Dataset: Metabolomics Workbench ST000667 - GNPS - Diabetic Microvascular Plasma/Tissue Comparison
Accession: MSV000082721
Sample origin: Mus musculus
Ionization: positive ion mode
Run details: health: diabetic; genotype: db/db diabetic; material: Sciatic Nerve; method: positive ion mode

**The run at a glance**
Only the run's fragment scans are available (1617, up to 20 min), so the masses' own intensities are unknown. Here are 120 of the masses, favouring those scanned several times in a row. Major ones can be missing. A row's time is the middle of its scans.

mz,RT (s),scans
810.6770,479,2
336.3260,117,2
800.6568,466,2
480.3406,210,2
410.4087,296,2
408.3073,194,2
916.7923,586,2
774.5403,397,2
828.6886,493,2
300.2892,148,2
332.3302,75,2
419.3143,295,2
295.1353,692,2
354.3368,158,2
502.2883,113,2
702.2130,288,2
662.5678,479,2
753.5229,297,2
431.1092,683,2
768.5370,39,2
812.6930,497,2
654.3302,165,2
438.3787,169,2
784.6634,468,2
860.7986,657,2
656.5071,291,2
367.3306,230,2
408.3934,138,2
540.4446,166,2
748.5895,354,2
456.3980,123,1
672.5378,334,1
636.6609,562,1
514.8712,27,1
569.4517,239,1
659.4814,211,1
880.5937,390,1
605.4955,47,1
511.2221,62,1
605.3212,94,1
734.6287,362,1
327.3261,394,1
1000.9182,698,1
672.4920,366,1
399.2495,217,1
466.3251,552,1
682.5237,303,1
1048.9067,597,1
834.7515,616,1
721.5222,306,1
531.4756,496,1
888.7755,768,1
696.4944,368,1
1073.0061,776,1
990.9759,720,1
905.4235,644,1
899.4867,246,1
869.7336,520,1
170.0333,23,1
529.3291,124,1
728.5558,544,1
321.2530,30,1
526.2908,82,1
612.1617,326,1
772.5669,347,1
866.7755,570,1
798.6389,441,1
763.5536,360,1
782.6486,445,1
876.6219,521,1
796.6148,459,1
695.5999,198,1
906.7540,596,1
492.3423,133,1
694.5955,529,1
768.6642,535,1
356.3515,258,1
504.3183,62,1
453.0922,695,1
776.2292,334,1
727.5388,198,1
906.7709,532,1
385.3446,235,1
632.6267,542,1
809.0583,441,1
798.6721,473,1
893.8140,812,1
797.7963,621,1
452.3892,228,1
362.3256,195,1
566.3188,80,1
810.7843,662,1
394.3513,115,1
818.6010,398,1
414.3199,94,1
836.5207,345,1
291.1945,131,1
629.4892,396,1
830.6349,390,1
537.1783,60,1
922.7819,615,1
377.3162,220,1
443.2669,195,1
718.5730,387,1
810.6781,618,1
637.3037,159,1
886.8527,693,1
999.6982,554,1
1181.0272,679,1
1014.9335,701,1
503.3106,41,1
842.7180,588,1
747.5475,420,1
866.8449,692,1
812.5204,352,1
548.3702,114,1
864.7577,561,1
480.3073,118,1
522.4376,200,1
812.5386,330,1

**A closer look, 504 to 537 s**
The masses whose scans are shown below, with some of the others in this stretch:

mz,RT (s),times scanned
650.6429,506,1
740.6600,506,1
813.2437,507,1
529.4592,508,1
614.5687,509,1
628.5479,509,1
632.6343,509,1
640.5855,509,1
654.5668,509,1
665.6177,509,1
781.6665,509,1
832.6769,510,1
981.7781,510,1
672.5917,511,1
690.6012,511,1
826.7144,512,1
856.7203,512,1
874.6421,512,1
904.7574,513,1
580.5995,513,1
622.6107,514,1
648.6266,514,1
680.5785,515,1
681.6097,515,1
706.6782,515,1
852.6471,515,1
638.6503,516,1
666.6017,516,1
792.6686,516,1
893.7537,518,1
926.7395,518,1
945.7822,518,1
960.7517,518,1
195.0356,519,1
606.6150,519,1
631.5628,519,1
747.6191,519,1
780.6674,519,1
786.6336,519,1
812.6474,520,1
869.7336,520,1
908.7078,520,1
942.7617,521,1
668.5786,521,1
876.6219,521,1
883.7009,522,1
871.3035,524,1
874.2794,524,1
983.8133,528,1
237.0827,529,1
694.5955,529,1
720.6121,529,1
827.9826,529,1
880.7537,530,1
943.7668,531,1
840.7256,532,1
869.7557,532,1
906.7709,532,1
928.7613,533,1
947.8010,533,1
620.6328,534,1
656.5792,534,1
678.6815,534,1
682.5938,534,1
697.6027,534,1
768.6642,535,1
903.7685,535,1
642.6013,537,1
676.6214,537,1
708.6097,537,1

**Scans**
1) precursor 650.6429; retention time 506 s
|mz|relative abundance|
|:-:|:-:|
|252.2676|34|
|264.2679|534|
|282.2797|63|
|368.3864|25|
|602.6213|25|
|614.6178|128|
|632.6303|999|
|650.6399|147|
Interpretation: Level 3: Cer 18:1;O2/24:0 | C42H83NO3 | [M+H]+.
Assigned peaks: 264.2679 C18H34N+ | 282.2797 C18H36NO+ | 632.6303 C42H82NO2+ loss of H2O | 650.6399 C42H84NO3+ (precursor)

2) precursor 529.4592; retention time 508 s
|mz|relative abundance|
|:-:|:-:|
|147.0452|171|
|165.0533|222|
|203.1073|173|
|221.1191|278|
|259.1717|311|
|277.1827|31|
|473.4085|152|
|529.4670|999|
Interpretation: [M+H]+ of C35H60O3; a weak lead is CCCCCCCCCCCCCCCCCCOC(=O)C=Cc1cc(C(C)(C)C)c(O)c(C(C)(C)C)c1 or something close to it. Confidence 0.69.
Assigned peaks: 147.0452 C9H7O2+ | 203.1073 C13H15O2+ | 221.1191 C13H17O3+ | 259.1717 C17H23O2+ | 529.4670 C35H61O3+ (precursor)

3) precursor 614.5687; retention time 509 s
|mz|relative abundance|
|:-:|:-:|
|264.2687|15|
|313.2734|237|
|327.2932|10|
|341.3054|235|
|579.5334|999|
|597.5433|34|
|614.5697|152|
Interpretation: diacylglycerol; DG 16:0_18:0; C37H72O5; [M+NH4]+. The spectrum gives chain length, not branching or attachment site.
Assigned peaks: 313.2734 C19H37O3+ | 341.3054 C21H41O3+ | 579.5334 C37H71O4+ loss of H2O + NH3 | 614.5697 C37H76NO5+ (precursor)

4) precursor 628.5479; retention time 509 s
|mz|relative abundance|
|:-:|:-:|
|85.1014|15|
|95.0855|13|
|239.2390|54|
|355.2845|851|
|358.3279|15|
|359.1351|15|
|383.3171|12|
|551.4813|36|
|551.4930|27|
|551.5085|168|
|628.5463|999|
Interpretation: Likely formula C37H70O6 ([M+NH4]+, ion C37H74NO6+). Confidence 0.94.
Assigned peaks: 239.2390 C16H31O+ | 355.2845 C21H39O4+ | 551.5085 C35H67O4+ loss of C2H7NO2 | 628.5463 C37H74NO6+ (precursor)

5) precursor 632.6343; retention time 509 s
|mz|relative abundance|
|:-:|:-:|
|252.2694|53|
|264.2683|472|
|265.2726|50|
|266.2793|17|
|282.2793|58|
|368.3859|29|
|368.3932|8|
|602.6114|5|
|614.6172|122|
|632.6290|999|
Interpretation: Appears at about the same time as scan 1, and the two masses fit one molecule, C42H83NO3, as [M+H]+ there and [M+H-H2O]+ here. The ion is then C42H82NO2+.
Assigned peaks: 252.2694 C17H34N+ | 264.2683 C18H34N+ | 282.2793 C18H36NO+ | 632.6290 C42H82NO2+ (precursor)

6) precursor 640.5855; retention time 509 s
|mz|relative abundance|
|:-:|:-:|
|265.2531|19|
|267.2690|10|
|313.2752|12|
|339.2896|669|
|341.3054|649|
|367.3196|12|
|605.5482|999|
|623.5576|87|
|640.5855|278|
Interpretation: Level 3: DG 18:0_18:1 | C39H74O5 | [M+NH4]+.
Assigned peaks: 339.2896 C21H39O3+ | 341.3054 C21H41O3+ | 605.5482 C39H73O4+ loss of H2O + NH3 | 623.5576 C39H75O5+ loss of NH3 | 640.5855 C39H78NO5+ (precursor)

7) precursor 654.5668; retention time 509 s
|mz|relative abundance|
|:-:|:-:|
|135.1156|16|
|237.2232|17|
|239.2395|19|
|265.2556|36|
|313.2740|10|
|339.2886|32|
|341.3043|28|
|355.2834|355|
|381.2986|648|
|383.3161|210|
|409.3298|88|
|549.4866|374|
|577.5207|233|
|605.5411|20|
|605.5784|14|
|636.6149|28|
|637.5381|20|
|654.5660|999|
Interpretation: Likely formula C39H72O6 ([M+NH4]+, ion C39H76NO6+). Confidence 0.98.
Assigned peaks: 339.2886 C21H39O3+ | 341.3043 C21H41O3+ | 355.2834 C21H39O4+ | 381.2986 C23H41O4+ | 383.3161 C23H43O4+ | 409.3298 C25H45O4+ | 549.4866 C35H65O4+ loss of C4H11NO2 | 577.5207 C37H69O4+ loss of C2H7NO2 | 654.5660 C39H76NO6+ (precursor)

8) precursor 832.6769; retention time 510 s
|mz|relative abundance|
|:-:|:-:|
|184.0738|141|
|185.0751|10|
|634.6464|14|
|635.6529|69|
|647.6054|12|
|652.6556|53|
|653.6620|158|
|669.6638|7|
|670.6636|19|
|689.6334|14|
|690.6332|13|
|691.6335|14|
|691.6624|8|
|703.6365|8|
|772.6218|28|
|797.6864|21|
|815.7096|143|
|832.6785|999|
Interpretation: Formula only (level 4): ion C47H95NO8P+; adduct uncertain.
Assigned peaks: 184.0738 C5H15NO4P+ | 635.6529 C46H83+ | 647.6054 C39H84O4P+ loss of C8H11NO4 | 653.6620 C46H85O+ | 691.6335 C41H88O5P+ loss of C6H7NO3 | 691.6624 C45H87O4+ loss of C2H8NO4P | 703.6365 C42H88O5P+ loss of C5H7NO3 | 772.6218 C44H87NO7P+ loss of C3H8O | 832.6785 C47H95NO8P+ (precursor)

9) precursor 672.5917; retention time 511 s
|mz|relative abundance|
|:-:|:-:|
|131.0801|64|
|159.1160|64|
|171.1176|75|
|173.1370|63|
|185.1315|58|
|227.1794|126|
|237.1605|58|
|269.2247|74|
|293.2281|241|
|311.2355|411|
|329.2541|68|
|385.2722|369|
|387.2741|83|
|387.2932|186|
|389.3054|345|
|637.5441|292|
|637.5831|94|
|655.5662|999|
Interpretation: Best ion formula, uncertain: C43H78NO4+.
Assigned peaks: 159.1160 C12H15+ | 171.1176 C13H15+ | 185.1315 C14H17+ | 227.1794 C17H23+ | 269.2247 C20H29+ | 293.2281 C22H29+ | 311.2355 C22H31O+ | 387.2932 C25H39O3+ | 389.3054 C25H41O3+ | 655.5662 C43H75O4+ loss of NH3

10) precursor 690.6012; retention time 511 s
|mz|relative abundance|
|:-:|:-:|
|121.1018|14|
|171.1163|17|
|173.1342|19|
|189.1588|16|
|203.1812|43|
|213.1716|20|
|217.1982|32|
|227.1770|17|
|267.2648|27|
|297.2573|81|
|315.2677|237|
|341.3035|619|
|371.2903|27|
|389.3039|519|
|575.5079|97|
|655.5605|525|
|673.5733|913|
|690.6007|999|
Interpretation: Fragments are those of a diacylglycerol. Mass fits DG 18:0_22:4, C43H76O5, as [M+NH4]+.
Assigned peaks: 203.1812 C15H23+ | 297.2573 C22H33+ | 315.2677 C22H35O+ | 341.3035 C21H41O3+ | 389.3039 C25H41O3+ | 673.5733 C43H77O5+ loss of NH3 | 690.6007 C43H80NO5+ (precursor)

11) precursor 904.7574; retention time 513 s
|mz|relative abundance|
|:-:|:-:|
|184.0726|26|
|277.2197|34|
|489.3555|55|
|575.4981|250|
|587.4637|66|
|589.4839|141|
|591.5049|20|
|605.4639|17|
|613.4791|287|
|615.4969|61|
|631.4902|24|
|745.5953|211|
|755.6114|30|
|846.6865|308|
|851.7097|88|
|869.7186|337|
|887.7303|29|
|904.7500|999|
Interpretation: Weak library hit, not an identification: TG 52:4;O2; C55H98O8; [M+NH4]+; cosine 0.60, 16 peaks.

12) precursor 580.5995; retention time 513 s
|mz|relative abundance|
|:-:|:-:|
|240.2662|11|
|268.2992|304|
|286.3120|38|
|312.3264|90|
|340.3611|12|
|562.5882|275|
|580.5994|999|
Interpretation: Likely formula C38H77NO2 ([M+H]+, ion C38H78NO2+). Confidence 0.99.
Assigned peaks: 268.2992 C18H38N+ | 286.3120 C18H40NO+ | 312.3264 C20H42NO+ | 562.5882 C38H76NO+ loss of H2O | 580.5994 C38H78NO2+ (precursor)
Candidates for C38H77NO2 [M+H]+, with the chance of each: N-[(2S,3R)-3-hydroxyoctadecan-2-yl]icosanamide, CCCCCCCCCCCCCCCCCCCC(=O)NC(C)C(O)CCCCCCCCCCCCCCC (0.29) | N-(1-hydroxyoctadecan-2-yl)icosanamide, CCCCCCCCCCCCCCCCCCCC(=O)NC(CO)CCCCCCCCCCCCCCCC (0.10) | something else (0.61)

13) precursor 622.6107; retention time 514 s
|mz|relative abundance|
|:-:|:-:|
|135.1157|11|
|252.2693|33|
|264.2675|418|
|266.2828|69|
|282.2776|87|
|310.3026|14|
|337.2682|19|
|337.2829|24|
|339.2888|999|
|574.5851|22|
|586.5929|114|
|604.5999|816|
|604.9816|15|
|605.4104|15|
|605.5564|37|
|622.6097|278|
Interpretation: [M+H]+ of Cer 18:1;O2/22:0, C40H79NO3 (rule-based lipid annotation). Double-bond positions are not determined.
Assigned peaks: 264.2675 C18H34N+ | 266.2828 C18H36N+ | 282.2776 C18H36NO+ | 339.2888 C21H39O3+ | 586.5929 C40H76NO+ loss of 2 H2O | 604.5999 C40H78NO2+ loss of H2O | 622.6097 C40H80NO3+ (precursor)

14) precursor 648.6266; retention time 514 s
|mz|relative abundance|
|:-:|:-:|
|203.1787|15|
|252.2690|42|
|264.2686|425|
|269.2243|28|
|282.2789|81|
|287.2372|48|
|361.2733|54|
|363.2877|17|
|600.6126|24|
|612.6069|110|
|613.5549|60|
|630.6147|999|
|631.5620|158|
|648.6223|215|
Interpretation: Lipid: Cer 18:1;O2/24:1 (C42H81NO3, [M+H]+). Double-bond positions are not determined.
Assigned peaks: 252.2690 C17H34N+ | 264.2686 C18H34N+ | 282.2789 C18H36NO+ | 287.2372 C20H31O+ | 612.6069 C42H78NO+ loss of 2 H2O | 630.6147 C42H80NO2+ loss of H2O | 648.6223 C42H82NO3+ (precursor)

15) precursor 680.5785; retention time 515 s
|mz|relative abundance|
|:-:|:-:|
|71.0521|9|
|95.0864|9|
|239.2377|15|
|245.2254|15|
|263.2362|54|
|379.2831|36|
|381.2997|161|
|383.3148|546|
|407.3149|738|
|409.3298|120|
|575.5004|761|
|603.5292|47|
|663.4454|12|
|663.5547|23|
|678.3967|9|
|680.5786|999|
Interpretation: Likely formula C41H74O6 ([M+NH4]+, ion C41H78NO6+). Confidence 1.00.
Assigned peaks: 263.2362 C18H31O+ | 379.2831 C23H39O4+ | 381.2997 C23H41O4+ | 383.3148 C23H43O4+ | 407.3149 C25H43O4+ | 409.3298 C25H45O4+ | 575.5004 C37H67O4+ loss of C4H11NO2 | 680.5786 C41H78NO6+ (precursor)

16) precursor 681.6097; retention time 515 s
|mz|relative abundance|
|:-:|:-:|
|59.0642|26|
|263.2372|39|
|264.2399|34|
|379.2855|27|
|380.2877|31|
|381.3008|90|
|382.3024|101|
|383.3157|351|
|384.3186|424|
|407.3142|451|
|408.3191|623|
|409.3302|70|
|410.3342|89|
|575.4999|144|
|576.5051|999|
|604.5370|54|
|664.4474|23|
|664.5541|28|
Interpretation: Best ion formula, uncertain: C41H81N2O5+. Another ion of the same compound would help confirm this. Some main peaks are unassigned, so the spectrum may be mixed.

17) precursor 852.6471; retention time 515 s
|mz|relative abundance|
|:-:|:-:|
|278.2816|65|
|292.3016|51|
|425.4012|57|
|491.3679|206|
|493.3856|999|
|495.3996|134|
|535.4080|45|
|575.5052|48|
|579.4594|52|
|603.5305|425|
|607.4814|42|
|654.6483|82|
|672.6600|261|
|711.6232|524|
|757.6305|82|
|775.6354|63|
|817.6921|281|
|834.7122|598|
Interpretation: Level 3: PE 44:4 | C49H90NO8P | [M+H]+.
Assigned peaks: 292.3016 C20H38N+ | 425.4012 C27H53O3+ | 491.3679 C30H52O3P+ | 493.3856 C30H53O5+ | 495.3996 C30H56O3P+ | 575.5052 C37H67O4+ | 775.6354 C48H88O5P+ loss of CH3NO3

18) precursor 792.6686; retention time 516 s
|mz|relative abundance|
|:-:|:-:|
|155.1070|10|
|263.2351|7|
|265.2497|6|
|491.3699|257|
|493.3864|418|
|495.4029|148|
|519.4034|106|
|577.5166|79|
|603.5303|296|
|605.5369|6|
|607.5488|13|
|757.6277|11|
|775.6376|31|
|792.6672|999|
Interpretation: Best ion formula, uncertain: C48H90NO7+.
Assigned peaks: 491.3699 C30H51O5+ | 493.3864 C30H53O5+ | 495.4029 C30H55O5+ | 519.4034 C32H55O5+ | 577.5166 C37H69O4+ | 603.5303 C39H71O4+ loss of C9H19NO3 | 792.6672 C48H90NO7+ (precursor)

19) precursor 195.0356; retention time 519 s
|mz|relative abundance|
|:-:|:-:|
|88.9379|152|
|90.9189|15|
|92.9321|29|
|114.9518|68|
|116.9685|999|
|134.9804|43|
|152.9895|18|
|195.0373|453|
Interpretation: Reads as inorganic or metal-containing ion. Confidence 0.80.

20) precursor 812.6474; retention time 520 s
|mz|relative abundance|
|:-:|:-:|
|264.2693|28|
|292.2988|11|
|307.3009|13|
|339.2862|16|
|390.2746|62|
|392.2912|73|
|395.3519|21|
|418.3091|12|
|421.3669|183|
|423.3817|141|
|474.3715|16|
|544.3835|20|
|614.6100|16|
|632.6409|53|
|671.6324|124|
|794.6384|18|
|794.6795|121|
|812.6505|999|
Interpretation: Likely formula C47H90NO7P ([M+H]+, ion C47H91NO7P+). Confidence 0.90.
Assigned peaks: 264.2693 C18H34N+ | 292.2988 C20H38N+ | 307.3009 C21H39O+ | 390.2746 C20H41NO4P+ | 392.2912 C20H43NO4P+ | 395.3519 C25H47O3+ | 421.3669 C27H49O3+ | 423.3817 C27H51O3+ | 474.3715 C26H53NO4P+ | 614.6100 C38H80NO4+ loss of C9H11O3P | 671.6324 C45H83O3+ loss of C2H8NO4P | 794.6384 C47H89NO6P+ loss of H2O | 812.6505 C47H91NO7P+ (precursor)

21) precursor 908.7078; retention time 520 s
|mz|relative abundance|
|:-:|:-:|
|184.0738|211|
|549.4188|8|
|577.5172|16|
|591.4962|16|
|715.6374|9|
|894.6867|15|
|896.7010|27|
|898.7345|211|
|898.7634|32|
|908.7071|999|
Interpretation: Best ion formula, uncertain: C53H99NO8P+.

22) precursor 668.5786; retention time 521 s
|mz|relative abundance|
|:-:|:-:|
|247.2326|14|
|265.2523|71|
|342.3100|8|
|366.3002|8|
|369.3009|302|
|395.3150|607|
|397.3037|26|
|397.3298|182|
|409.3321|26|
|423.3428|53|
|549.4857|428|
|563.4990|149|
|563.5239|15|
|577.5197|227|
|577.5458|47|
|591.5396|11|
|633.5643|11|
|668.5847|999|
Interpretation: Best ion formula, uncertain: C40H78NO6+.
Assigned peaks: 265.2523 C18H33O+ | 369.3009 C22H41O4+ | 395.3150 C24H43O4+ | 397.3298 C24H45O4+ | 409.3321 C25H45O4+ | 549.4857 C35H65O4+ loss of C5H13NO2 | 577.5197 C37H69O4+ loss of C3H9NO2 | 668.5847 C40H78NO6+ (precursor)

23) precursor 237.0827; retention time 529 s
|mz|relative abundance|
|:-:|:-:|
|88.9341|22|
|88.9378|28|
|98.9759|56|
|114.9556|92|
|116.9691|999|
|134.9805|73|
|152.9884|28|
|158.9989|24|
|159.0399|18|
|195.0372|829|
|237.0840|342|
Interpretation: Reads as inorganic or metal-containing ion. Confidence 0.93.

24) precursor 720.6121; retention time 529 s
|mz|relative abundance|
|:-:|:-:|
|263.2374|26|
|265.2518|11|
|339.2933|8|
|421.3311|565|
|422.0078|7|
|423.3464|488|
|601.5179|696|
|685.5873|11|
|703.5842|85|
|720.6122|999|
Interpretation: Likely formula C44H78O6 ([M+NH4]+, ion C44H82NO6+). Confidence 0.99.
Assigned peaks: 421.3311 C26H45O4+ | 423.3464 C26H47O4+ | 601.5179 C39H69O4+ loss of C5H13NO2 | 703.5842 C44H79O6+ loss of NH3 | 720.6122 C44H82NO6+ (precursor)

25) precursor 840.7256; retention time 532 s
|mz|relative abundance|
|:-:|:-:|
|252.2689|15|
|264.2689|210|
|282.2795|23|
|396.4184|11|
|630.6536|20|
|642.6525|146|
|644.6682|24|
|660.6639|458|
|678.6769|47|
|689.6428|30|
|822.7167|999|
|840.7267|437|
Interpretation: Likely formula C50H97NO8 ([M+H]+, ion C50H98NO8+). Confidence 0.99. Likely class: Sphingolipids.
Assigned peaks: 264.2689 C18H34N+ | 642.6525 C44H84NO+ loss of C6H14O7 | 660.6639 C44H86NO2+ loss of C6H12O6 | 678.6769 C44H88NO3+ loss of C6H10O5 | 822.7167 C50H96NO7+ loss of H2O | 840.7267 C50H98NO8+ (precursor)

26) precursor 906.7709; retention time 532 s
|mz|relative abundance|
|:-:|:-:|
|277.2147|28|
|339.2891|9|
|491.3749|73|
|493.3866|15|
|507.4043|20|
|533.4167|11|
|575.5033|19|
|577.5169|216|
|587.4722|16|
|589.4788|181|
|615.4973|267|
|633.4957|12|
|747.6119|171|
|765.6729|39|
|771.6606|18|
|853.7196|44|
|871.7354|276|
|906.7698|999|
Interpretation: Best ion formula, uncertain: C55H104NO8+.
Assigned peaks: 277.2147 C18H29O2+ | 491.3749 C30H51O5+ | 507.4043 C31H55O5+ | 533.4167 C33H57O5+ | 575.5033 C37H67O4+ | 577.5169 C37H69O4+ | 589.4788 C37H65O5+ | 747.6119 C46H83O7+ loss of C9H21NO | 871.7354 C55H99O7+ loss of H2O + NH3 | 906.7698 C55H104NO8+ (precursor)

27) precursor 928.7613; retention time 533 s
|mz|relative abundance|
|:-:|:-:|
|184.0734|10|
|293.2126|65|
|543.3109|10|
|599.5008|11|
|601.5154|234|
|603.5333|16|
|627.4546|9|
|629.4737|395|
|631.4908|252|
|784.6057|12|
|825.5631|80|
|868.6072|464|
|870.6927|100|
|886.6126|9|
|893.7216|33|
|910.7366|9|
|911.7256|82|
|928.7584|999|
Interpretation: Ion formula C57H102NO8+; adduct and structure open. Confidence 0.94.
Assigned peaks: 293.2126 C18H29O3+ | 601.5154 C39H69O4+ | 629.4737 C39H65O6+ | 631.4908 C39H67O6+ | 893.7216 C57H97O7+ loss of H2O + NH3 | 928.7584 C57H102NO8+ (precursor)

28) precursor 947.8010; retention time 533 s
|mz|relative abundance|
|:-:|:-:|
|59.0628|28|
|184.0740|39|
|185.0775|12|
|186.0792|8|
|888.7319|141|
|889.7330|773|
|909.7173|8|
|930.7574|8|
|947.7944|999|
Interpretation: Best ion formula, uncertain: C57H107N2O8+. Another ion of the same compound would help confirm this. Confidence 0.78.
Assigned peaks: 888.7319 C54H98NO8+ loss of C3H9N | 947.7944 C57H107N2O8+ (precursor)

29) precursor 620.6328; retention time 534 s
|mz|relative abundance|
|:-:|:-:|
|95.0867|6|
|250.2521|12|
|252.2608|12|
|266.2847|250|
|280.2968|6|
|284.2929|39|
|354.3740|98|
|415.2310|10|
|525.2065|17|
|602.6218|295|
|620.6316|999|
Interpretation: Ion formula C41H82NO2+; adduct and structure open. Confidence 1.00.
Assigned peaks: 250.2521 C17H32N+ | 266.2847 C18H36N+ | 284.2929 C18H38NO+ | 354.3740 C23H48NO+ | 602.6218 C41H80NO+ loss of H2O | 620.6316 C41H82NO2+ (precursor)

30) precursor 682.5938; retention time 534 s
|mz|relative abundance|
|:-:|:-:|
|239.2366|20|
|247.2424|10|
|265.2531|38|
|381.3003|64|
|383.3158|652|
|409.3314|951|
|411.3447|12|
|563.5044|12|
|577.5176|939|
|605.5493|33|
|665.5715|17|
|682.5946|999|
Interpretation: Likely formula C41H76O6 ([M+NH4]+, ion C41H80NO6+). Confidence 0.99.
Assigned peaks: 265.2531 C18H33O+ | 381.3003 C23H41O4+ | 383.3158 C23H43O4+ | 409.3314 C25H45O4+ | 577.5176 C37H69O4+ loss of C4H11NO2 | 682.5946 C41H80NO6+ (precursor)

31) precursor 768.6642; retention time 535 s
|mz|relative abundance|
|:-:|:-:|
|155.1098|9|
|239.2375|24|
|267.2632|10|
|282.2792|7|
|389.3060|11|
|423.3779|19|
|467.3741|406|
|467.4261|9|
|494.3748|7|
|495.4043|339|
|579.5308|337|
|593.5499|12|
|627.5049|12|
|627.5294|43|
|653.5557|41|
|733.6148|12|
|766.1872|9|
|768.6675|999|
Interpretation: Best ion formula, uncertain: C46H90NO7+.
Assigned peaks: 239.2375 C16H31O+ | 467.3741 C28H51O5+ | 495.4043 C30H55O5+ | 579.5308 C37H71O4+ loss of C9H19NO3 | 768.6675 C46H90NO7+ (precursor)

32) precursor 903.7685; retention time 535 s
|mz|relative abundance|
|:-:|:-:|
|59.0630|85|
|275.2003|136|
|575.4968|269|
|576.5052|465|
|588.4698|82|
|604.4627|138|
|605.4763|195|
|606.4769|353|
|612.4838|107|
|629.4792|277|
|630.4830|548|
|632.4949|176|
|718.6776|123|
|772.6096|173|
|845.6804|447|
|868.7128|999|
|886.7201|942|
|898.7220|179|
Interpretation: Best ion formula, uncertain: C55H103N2O7+. Another ion of the same compound would help confirm this.

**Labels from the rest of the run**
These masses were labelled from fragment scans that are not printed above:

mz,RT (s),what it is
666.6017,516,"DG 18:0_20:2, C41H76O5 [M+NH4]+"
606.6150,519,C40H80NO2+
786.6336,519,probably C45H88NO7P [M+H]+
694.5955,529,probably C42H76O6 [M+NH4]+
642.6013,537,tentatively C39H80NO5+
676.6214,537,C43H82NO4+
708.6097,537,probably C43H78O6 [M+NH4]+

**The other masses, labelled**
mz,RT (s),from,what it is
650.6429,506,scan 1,"Cer 18:1;O2/24:0, C42H83NO3 [M+H]+"
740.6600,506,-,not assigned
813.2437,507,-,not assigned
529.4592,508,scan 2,"tentatively CCCCCCCCCCCCCCCCCCOC(=O)C=Cc1cc(C(C)(C)C)c(O)c(C(C)(C)C)c1 or an isomer, C35H60O3 [M+H]+, usually a lab contaminant"
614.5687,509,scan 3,"DG 16:0_18:0, C37H72O5 [M+NH4]+"
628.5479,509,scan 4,probably C37H70O6 [M+NH4]+
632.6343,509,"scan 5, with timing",probably [M+H-H2O]+ of the molecule that gives 650.6429 (Cer 18:1;O2/24:0)
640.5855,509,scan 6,"DG 18:0_18:1, C39H74O5 [M+NH4]+"
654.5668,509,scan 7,probably C39H72O6 [M+NH4]+
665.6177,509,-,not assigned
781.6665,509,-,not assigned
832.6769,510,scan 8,C47H95NO8P+
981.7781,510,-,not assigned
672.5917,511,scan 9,tentatively C43H78NO4+
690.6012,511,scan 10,"DG 18:0_22:4, C43H76O5 [M+NH4]+"
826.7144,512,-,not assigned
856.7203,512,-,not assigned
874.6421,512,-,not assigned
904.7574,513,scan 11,not assigned
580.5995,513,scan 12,probably C38H77NO2 [M+H]+
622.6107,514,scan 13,"Cer 18:1;O2/22:0, C40H79NO3 [M+H]+"
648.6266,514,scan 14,"Cer 18:1;O2/24:1, C42H81NO3 [M+H]+"
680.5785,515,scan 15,probably C41H74O6 [M+NH4]+
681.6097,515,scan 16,tentatively C41H81N2O5+ (the spectrum may be mixed)
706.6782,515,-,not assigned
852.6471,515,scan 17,"PE 44:4, C49H90NO8P [M+H]+"
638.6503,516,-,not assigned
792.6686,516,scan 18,tentatively C48H90NO7+
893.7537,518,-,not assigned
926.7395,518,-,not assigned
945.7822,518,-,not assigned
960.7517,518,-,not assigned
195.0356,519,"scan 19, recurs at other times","probably an inorganic or metal-containing ion (perhaps background, or a peak's tail)"
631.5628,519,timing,probably [M+H-H2O]+ of the molecule that gives 666.6017 (DG 18:0_20:2)
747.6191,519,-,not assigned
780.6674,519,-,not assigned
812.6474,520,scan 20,probably C47H90NO7P [M+H]+
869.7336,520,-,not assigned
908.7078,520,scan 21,tentatively C53H99NO8P+
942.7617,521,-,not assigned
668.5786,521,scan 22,tentatively C40H78NO6+
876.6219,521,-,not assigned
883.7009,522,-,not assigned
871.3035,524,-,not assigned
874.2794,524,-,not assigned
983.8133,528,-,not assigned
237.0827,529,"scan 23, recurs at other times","probably an inorganic or metal-containing ion (perhaps background, or a peak's tail)"
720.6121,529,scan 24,probably C44H78O6 [M+NH4]+
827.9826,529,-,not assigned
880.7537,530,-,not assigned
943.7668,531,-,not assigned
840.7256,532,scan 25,probably C50H97NO8 [M+H]+
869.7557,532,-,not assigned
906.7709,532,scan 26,tentatively C55H104NO8+
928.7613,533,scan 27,C57H102NO8+
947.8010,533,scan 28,tentatively C57H107N2O8+
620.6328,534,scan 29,C41H82NO2+
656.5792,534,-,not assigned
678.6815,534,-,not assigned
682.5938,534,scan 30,probably C41H76O6 [M+NH4]+
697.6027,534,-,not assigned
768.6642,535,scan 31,tentatively C46H90NO7+
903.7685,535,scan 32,tentatively C55H103N2O7+

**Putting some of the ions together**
- At 506 s, 2 masses probably come from one molecule, Cer 18:1;O2/24:0 (C42H83NO3): 650.6429 [M+H]+ and 632.6343 [M+H-H2O]+.
- At 516 s, 2 masses probably come from one molecule, DG 18:0_20:2 (C41H76O5): 666.6017 [M+NH4]+ and 631.5628 [M+H-H2O]+.